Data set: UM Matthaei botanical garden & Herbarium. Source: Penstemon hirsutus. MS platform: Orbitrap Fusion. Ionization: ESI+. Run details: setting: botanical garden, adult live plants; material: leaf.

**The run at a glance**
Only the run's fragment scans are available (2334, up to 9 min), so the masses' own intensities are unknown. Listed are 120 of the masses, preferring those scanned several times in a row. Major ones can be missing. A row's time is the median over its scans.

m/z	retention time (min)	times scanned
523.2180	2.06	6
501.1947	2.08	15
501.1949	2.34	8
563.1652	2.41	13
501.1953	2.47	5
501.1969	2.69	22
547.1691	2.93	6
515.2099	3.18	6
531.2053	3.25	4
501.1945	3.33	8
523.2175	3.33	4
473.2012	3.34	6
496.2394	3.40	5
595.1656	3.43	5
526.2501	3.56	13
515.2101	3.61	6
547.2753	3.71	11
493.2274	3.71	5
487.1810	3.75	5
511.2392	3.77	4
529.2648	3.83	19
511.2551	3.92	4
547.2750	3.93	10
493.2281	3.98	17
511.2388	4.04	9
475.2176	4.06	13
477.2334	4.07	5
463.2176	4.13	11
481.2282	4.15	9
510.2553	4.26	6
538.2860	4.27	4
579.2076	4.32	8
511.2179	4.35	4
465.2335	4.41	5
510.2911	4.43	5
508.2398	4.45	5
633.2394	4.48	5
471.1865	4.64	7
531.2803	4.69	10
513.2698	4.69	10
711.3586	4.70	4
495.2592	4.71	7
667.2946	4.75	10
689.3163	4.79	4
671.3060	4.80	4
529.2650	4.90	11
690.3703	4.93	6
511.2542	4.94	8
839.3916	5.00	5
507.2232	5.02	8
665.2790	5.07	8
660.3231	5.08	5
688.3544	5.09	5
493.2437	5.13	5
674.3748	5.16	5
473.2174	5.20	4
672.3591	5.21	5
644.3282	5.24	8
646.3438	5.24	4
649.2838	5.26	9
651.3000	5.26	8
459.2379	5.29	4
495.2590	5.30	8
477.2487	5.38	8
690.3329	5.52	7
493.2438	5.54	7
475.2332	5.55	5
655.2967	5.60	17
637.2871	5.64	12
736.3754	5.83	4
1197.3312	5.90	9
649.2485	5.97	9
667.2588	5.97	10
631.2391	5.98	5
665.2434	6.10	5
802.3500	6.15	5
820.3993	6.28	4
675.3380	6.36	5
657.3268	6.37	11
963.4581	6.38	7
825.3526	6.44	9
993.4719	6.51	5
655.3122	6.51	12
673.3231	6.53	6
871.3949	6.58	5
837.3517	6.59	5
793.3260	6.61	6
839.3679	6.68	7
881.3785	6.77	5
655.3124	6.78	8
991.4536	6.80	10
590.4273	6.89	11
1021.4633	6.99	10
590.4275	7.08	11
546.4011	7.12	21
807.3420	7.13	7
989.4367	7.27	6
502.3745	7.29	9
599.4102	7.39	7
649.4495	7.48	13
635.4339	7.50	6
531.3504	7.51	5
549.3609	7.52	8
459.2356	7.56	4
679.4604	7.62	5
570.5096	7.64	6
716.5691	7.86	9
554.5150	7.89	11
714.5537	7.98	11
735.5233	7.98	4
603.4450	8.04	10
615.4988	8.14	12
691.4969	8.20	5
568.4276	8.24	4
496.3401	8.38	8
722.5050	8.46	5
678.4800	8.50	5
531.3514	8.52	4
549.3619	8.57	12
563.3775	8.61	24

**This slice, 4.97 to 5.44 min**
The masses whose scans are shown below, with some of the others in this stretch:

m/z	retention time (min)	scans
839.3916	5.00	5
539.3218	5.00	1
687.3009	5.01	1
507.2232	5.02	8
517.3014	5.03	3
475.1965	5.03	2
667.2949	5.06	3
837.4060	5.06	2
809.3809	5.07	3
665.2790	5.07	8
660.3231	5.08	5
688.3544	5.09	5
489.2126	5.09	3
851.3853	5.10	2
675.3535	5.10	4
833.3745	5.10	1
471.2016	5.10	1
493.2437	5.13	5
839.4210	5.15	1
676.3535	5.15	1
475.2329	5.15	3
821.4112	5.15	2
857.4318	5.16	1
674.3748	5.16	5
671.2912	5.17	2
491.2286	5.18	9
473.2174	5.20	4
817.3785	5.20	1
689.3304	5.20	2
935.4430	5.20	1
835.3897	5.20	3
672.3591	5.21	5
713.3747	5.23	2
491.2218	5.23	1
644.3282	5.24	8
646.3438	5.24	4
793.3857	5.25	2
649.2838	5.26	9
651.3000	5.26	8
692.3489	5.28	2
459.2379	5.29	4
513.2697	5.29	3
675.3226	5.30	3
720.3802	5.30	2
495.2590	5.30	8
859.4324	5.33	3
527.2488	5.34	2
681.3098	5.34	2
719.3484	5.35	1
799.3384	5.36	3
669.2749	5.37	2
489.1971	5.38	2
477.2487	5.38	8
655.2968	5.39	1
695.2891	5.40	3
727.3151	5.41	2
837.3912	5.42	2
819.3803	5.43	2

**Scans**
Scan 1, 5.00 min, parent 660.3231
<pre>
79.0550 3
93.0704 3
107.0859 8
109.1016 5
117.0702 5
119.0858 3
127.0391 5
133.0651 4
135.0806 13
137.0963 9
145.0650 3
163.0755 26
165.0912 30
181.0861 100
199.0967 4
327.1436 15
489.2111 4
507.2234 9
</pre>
C31H50NO14+; most likely C31H46O14 as [M+NH4]+. No structure assigned. Another ion of the same compound would help confirm this. Confidence 0.86.
Peak assignments:
327.1436 C16H23O7+
199.0967 C10H15O4+
181.0861 C10H13O3+
137.0963 C9H13O+
127.0391 C6H7O3+
117.0702 C9H9+
109.1016 C8H13+
107.0859 C8H11+

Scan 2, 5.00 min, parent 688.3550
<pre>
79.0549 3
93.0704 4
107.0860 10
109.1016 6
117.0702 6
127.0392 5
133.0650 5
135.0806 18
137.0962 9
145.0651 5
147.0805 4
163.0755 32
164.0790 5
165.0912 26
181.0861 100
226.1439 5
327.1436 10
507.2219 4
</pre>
Small ions: 137.0962 C9H13O+, 127.0392 C6H7O3+, 117.0702 C9H9+, 109.1016 C8H13+, 107.0860 C8H11+.

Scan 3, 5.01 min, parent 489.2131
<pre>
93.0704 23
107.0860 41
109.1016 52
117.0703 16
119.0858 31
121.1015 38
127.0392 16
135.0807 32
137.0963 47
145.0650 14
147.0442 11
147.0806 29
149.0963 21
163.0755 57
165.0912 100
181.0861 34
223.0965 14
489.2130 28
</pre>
Tentative composition C26H33O9+. Confidence 0.84.
Peak assignments:
489.2130 C26H33O9+ precursor
223.0965 C12H15O4+
181.0861 C10H13O3+
147.0442 C9H7O2+
145.0650 C10H9O+
137.0963 C9H13O+
127.0392 C6H7O3+
119.0858 C9H11+
117.0703 C9H9+
109.1016 C8H13+
107.0860 C8H11+
93.0704 C7H9+

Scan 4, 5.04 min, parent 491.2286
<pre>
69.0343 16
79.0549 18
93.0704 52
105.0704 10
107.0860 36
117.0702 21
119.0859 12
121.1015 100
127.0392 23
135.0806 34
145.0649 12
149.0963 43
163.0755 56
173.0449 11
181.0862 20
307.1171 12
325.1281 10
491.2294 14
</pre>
Composition C26H35O9+; not identified further. Confidence 0.91.
Peak assignments:
491.2294 C26H35O9+ precursor
325.1281 C16H21O7+ (loss of C10H14O2)
307.1171 C16H19O6+ (loss of C10H16O3)
181.0862 C10H13O3+
173.0449 C7H9O5+
145.0649 C10H9O+
127.0392 C6H7O3+
119.0859 C9H11+
117.0702 C9H9+
107.0860 C8H11+
105.0704 C8H9+
93.0704 C7H9+
79.0549 C6H7+
69.0343 C4H5O+

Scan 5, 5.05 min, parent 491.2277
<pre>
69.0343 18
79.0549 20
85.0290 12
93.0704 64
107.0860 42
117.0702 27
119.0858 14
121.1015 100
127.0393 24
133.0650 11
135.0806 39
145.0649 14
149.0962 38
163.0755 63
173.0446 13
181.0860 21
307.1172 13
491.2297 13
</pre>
Composition C26H35O9+; not identified further. Confidence 0.91.
Peak assignments:
491.2297 C26H35O9+ precursor
307.1172 C16H19O6+ (loss of C10H16O3)
181.0860 C10H13O3+
173.0446 C7H9O5+
145.0649 C10H9O+
133.0650 C9H9O+
127.0393 C6H7O3+
119.0858 C9H11+
117.0702 C9H9+
107.0860 C8H11+
93.0704 C7H9+
85.0290 C4H5O2+
79.0549 C6H7+
69.0343 C4H5O+

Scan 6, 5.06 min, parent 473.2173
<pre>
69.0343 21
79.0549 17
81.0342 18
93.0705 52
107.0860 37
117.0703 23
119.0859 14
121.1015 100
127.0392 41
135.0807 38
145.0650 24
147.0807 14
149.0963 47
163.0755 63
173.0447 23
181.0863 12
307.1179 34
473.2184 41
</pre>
Tentative composition C26H33O8+. Confidence 0.82.
Peak assignments:
473.2184 C26H33O8+ precursor
307.1179 C16H19O6+ (loss of C10H14O2)
181.0863 C10H13O3+
173.0447 C7H9O5+
145.0650 C10H9O+
127.0392 C6H7O3+
119.0859 C9H11+
117.0703 C9H9+
107.0860 C8H11+
93.0705 C7H9+
81.0342 C5H5O+
79.0549 C6H7+
69.0343 C4H5O+

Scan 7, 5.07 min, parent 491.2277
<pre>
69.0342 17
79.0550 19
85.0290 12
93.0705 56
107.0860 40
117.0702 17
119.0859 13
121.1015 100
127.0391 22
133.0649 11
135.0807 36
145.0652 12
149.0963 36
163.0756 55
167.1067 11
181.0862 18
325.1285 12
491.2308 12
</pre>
Composition C26H35O9+; not identified further. Confidence 0.91.
Peak assignments:
491.2308 C26H35O9+ precursor
325.1285 C16H21O7+ (loss of C10H14O2)
181.0862 C10H13O3+
145.0652 C10H9O+
133.0649 C9H9O+
127.0391 C6H7O3+
119.0859 C9H11+
117.0702 C9H9+
107.0860 C8H11+
93.0705 C7H9+
85.0290 C4H5O2+
79.0550 C6H7+
69.0342 C4H5O+

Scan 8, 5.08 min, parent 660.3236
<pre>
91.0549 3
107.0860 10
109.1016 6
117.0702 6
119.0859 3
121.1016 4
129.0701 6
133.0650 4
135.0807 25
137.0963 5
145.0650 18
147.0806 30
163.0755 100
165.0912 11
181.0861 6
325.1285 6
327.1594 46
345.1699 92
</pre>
C31H50NO14+; most likely C31H46O14 as [M+NH4]+. No structure assigned. Confidence 0.99.
Peak assignments:
345.1699 C20H25O5+
327.1594 C20H23O4+
325.1285 C16H21O7+
181.0861 C10H13O3+
145.0650 C10H9O+
137.0963 C9H13O+
133.0650 C9H9O+
129.0701 C10H9+
117.0702 C9H9+
109.1016 C8H13+
107.0860 C8H11+

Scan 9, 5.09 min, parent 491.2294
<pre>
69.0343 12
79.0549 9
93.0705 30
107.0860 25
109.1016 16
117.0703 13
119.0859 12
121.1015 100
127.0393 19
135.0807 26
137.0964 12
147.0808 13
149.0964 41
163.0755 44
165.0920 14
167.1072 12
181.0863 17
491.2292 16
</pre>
Composition C26H35O9+; not identified further. Confidence 0.91.
Peak assignments:
491.2292 C26H35O9+ precursor
181.0863 C10H13O3+
137.0964 C9H13O+
127.0393 C6H7O3+
119.0859 C9H11+
117.0703 C9H9+
109.1016 C8H13+
107.0860 C8H11+
93.0705 C7H9+
79.0549 C6H7+
69.0343 C4H5O+

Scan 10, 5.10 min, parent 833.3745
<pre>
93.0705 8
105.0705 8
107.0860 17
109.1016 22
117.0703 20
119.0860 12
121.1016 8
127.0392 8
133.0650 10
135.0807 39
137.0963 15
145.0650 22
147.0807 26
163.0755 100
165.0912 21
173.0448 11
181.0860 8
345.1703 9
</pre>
Tentative composition C46H57O14+. Confidence 0.56.
Peak assignments:
345.1703 C20H25O5+
181.0860 C10H13O3+
173.0448 C7H9O5+
145.0650 C10H9O+
137.0963 C9H13O+
133.0650 C9H9O+
127.0392 C6H7O3+
119.0860 C9H11+
117.0703 C9H9+
109.1016 C8H13+
107.0860 C8H11+
105.0705 C8H9+
93.0705 C7H9+

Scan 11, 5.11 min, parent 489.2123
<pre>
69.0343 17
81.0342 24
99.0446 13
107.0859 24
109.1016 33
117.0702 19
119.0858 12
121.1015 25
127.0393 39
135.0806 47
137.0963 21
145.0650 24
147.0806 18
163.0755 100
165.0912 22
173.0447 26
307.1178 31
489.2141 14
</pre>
Tentative composition C26H33O9+. Confidence 0.84.
Peak assignments:
489.2141 C26H33O9+ precursor
307.1178 C16H19O6+ (loss of C10H14O3)
173.0447 C7H9O5+
145.0650 C10H9O+
137.0963 C9H13O+
127.0393 C6H7O3+
119.0858 C9H11+
117.0702 C9H9+
109.1016 C8H13+
107.0859 C8H11+
99.0446 C5H7O2+
81.0342 C5H5O+
69.0343 C4H5O+

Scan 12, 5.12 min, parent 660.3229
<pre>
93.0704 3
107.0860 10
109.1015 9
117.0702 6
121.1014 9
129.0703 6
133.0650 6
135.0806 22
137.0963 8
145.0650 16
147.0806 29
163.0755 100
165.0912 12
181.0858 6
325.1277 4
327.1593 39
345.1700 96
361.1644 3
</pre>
C31H50NO14+; most likely C31H46O14 as [M+NH4]+. No structure assigned. Confidence 0.99.
Peak assignments:
345.1700 C20H25O5+
327.1593 C20H23O4+
325.1277 C16H21O7+
181.0858 C10H13O3+
145.0650 C10H9O+
137.0963 C9H13O+
133.0650 C9H9O+
129.0703 C10H9+
117.0702 C9H9+
109.1015 C8H13+
107.0860 C8H11+

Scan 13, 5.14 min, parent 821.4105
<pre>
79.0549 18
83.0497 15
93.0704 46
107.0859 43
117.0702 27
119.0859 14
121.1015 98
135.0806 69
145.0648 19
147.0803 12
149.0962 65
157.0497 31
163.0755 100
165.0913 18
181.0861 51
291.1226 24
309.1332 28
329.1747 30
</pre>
Small ions: 119.0859 C9H11+, 117.0702 C9H9+, 107.0859 C8H11+, 93.0704 C7H9+, 83.0497 C5H7O+, 79.0549 C6H7+.

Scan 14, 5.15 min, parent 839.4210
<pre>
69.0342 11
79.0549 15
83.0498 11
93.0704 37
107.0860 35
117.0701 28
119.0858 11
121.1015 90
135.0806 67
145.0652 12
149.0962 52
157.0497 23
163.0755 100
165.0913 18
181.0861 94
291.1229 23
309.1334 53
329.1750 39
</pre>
Small ions: 119.0858 C9H11+, 117.0701 C9H9+, 107.0860 C8H11+, 93.0704 C7H9+, 83.0498 C5H7O+, 79.0549 C6H7+, 69.0342 C4H5O+.

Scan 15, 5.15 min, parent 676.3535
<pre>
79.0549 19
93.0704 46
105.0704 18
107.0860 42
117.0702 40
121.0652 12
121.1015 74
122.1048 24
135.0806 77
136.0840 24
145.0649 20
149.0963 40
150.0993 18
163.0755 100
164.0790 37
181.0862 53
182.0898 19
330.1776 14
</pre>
Tentative composition C32H54NO14+. Confidence 0.57.
Peak assignments:
330.1776 C12H28NO9+
181.0862 C10H13O3+
145.0649 C10H9O+
121.0652 C8H9O+
117.0702 C9H9+
107.0860 C8H11+
105.0704 C8H9+
93.0704 C7H9+
79.0549 C6H7+

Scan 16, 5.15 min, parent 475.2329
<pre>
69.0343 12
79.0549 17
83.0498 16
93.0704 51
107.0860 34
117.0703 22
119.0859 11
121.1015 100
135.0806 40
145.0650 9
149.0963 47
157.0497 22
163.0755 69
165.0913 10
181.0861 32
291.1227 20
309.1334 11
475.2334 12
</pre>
Composition C26H35O8+; not identified further. Confidence 0.98.
Peak assignments:
475.2334 C26H35O8+ precursor
309.1334 C16H21O6+ (loss of C10H14O2)
291.1227 C16H19O5+ (loss of C10H16O3)
181.0861 C10H13O3+
157.0497 C7H9O4+
145.0650 C10H9O+
119.0859 C9H11+
117.0703 C9H9+
107.0860 C8H11+
93.0704 C7H9+
83.0498 C5H7O+
79.0549 C6H7+
69.0343 C4H5O+

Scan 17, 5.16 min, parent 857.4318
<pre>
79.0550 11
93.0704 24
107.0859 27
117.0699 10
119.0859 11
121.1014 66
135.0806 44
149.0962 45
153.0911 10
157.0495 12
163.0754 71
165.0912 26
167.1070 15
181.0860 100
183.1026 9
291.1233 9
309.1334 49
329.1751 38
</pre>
Small ions: 119.0859 C9H11+, 117.0699 C9H9+, 107.0859 C8H11+, 93.0704 C7H9+, 79.0550 C6H7+.

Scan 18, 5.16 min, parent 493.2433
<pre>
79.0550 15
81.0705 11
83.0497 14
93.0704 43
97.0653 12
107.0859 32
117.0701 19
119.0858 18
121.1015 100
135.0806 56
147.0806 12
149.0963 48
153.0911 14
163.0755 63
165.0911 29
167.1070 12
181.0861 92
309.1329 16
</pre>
Composition C26H37O9+; not identified further. Confidence 0.99.
Peak assignments:
309.1329 C16H21O6+ (loss of C10H16O3)
181.0861 C10H13O3+
153.0911 C9H13O2+
119.0858 C9H11+
117.0701 C9H9+
107.0859 C8H11+
97.0653 C6H9O+
93.0704 C7H9+
83.0497 C5H7O+
81.0705 C6H9+
79.0550 C6H7+

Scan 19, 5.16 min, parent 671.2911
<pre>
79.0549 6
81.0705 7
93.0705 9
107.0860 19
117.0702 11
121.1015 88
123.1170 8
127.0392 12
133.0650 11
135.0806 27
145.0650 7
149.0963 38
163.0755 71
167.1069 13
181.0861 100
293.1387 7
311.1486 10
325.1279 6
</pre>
Composition C32H47O15+; not identified further. Confidence 0.99.
Peak assignments:
325.1279 C16H21O7+
311.1486 C16H23O6+
293.1387 C16H21O5+
181.0861 C10H13O3+
145.0650 C10H9O+
133.0650 C9H9O+
127.0392 C6H7O3+
123.1170 C9H15+
117.0702 C9H9+
107.0860 C8H11+
93.0705 C7H9+
81.0705 C6H9+
79.0549 C6H7+

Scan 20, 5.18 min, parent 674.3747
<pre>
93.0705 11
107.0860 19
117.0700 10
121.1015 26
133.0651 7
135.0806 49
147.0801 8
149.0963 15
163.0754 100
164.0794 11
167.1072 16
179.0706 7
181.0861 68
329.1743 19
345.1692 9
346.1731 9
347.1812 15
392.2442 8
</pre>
C33H56NO13+; most likely C33H52O13 as [M+NH4]+. No structure assigned. Confidence 0.99.
Peak assignments:
392.2442 C22H34NO5+
347.1812 C27H23+
345.1692 C20H25O5+
329.1743 C20H25O4+
181.0861 C10H13O3+
179.0706 C10H11O3+
133.0651 C9H9O+
117.0700 C9H9+
107.0860 C8H11+
93.0705 C7H9+

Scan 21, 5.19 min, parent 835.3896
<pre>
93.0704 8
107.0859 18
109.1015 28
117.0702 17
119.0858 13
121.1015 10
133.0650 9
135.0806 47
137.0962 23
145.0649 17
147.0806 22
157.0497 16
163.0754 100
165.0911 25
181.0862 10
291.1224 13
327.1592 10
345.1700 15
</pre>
Small ions: 137.0962 C9H13O+, 119.0858 C9H11+, 117.0702 C9H9+, 109.1015 C8H13+, 107.0859 C8H11+, 93.0704 C7H9+.

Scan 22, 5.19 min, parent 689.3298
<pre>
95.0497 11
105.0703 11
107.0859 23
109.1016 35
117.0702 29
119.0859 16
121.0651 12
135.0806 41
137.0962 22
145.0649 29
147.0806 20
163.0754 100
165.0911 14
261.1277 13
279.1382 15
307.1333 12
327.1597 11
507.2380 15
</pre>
Tentative composition C40H49O10+. Confidence 0.52.
Peak assignments:
507.2380 C30H35O7+ (loss of C10H14O3)
327.1597 C20H23O4+
307.1333 C20H19O3+
279.1382 C19H19O2+
261.1277 C19H17O+
145.0649 C10H9O+
137.0962 C9H13O+
121.0651 C8H9O+
119.0859 C9H11+
117.0702 C9H9+
109.1016 C8H13+
107.0859 C8H11+
105.0703 C8H9+
95.0497 C6H7O+

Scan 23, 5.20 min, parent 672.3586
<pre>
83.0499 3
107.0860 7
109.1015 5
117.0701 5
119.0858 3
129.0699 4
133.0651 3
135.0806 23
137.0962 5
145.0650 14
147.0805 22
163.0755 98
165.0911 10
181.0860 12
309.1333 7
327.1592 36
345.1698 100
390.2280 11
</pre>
C33H54NO13+; most likely C33H50O13 as [M+NH4]+. No structure assigned. Confidence 0.96.
Peak assignments:
390.2280 C22H32NO5+
345.1698 C20H25O5+
327.1592 C20H23O4+
309.1333 C16H21O6+
181.0860 C10H13O3+
145.0650 C10H9O+
137.0962 C9H13O+
117.0701 C9H9+
109.1015 C8H13+
107.0860 C8H11+

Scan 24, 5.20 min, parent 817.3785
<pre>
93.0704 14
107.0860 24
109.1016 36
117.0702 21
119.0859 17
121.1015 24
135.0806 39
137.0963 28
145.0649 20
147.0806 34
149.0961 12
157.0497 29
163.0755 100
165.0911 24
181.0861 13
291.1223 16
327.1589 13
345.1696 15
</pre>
Small ions: 137.0963 C9H13O+, 119.0859 C9H11+, 117.0702 C9H9+, 109.1016 C8H13+, 107.0860 C8H11+, 93.0704 C7H9+.

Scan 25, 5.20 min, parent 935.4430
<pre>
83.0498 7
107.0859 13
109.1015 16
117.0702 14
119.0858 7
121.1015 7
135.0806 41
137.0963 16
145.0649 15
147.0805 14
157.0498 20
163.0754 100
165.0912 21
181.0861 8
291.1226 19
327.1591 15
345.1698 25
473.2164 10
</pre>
Tentative composition C44H71O21+. A better scan would help confirm this. Confidence 0.62.
Peak assignments:
473.2164 C26H33O8+
345.1698 C20H25O5+
327.1591 C20H23O4+
291.1226 C16H19O5+
181.0861 C10H13O3+
157.0498 C7H9O4+
145.0649 C10H9O+
137.0963 C9H13O+
119.0858 C9H11+
117.0702 C9H9+
109.1015 C8H13+
107.0859 C8H11+
83.0498 C5H7O+

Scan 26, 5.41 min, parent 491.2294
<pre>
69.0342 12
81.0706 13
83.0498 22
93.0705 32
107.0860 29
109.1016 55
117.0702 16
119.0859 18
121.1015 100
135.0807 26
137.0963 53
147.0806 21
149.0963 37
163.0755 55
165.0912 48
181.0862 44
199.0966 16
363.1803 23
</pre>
Tentative composition C26H35O9+. Confidence 0.52.
Peak assignments:
363.1803 C20H27O6+ (loss of C6H8O3)
199.0966 C10H15O4+
181.0862 C10H13O3+
137.0963 C9H13O+
119.0859 C9H11+
117.0702 C9H9+
109.1016 C8H13+
107.0860 C8H11+
93.0705 C7H9+
83.0498 C5H7O+
81.0706 C6H9+
69.0342 C4H5O+

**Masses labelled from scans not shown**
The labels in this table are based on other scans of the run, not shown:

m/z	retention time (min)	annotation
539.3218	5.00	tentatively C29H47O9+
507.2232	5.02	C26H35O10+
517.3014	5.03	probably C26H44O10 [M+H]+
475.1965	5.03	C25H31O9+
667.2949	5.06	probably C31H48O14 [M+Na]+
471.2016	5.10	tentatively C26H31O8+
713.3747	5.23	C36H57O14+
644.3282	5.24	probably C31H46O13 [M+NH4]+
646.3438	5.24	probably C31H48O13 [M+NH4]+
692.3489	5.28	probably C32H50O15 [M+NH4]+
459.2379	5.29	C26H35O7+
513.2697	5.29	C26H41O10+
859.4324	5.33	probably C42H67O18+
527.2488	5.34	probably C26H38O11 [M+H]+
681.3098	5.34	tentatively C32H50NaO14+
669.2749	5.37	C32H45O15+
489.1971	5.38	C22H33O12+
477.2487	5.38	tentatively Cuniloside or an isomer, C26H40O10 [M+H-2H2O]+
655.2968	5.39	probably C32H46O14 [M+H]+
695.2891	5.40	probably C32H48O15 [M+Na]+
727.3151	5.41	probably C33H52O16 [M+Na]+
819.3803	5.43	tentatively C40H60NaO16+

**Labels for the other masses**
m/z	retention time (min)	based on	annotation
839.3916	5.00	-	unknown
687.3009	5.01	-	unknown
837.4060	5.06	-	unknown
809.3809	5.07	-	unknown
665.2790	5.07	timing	probably [M+Na]+ of the molecule that gives 660.3231 (C31H46O14)
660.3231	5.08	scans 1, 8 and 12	probably C31H46O14 [M+NH4]+
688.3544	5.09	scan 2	unknown
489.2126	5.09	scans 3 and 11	tentatively C26H33O9+
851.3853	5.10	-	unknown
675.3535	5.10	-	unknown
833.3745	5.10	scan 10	tentatively C46H57O14+
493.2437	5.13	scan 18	C26H37O9+
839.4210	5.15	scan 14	unknown
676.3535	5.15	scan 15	tentatively C32H54NO14+
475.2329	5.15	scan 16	C26H35O8+
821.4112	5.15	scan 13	unknown
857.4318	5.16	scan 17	unknown
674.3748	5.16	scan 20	probably C33H52O13 [M+NH4]+
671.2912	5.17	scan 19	C32H47O15+
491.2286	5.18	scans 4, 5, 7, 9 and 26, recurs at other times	C26H35O9+ (perhaps background, or a peak's tail)
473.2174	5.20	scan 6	tentatively C26H33O8+
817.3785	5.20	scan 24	unknown
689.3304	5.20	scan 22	tentatively C40H49O10+
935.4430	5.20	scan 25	tentatively C44H71O21+
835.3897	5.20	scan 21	unknown
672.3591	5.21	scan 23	probably C33H50O13 [M+NH4]+
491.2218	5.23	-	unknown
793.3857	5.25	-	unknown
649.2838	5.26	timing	probably [M+Na]+ of the molecule that gives 644.3282 (C31H46O13)
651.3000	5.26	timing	probably [M+Na]+ of the molecule that gives 646.3438 (C31H48O13)
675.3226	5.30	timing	probably [M+H]+ of the molecule that gives 692.3489 (C32H50O15)
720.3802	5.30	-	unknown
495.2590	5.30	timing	probably [M+H-H2O]+ of the molecule that gives 477.2487 (tentatively Cuniloside or an isomer)
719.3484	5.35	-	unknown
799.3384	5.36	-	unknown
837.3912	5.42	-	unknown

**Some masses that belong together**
- At 5.08 min, 2 masses probably come from one molecule, C31H46O14: 660.3231 [M+NH4]+ and 665.2790 [M+Na]+.
- At 5.24 min, 2 masses probably come from one molecule, C31H46O13: 644.3282 [M+NH4]+ and 649.2838 [M+Na]+.
- At 5.24 min, 2 masses probably come from one molecule, C31H48O13: 646.3438 [M+NH4]+ and 651.3000 [M+Na]+.
- At 5.28 min, 2 masses probably come from one molecule, C32H50O15: 692.3489 [M+NH4]+ and 675.3226 [M+H]+.
- At 5.38 min, 2 masses probably come from one molecule, tentatively Cuniloside or an isomer (C26H40O10): 477.2487 [M+H-2H2O]+ and 495.2590 [M+H-H2O]+.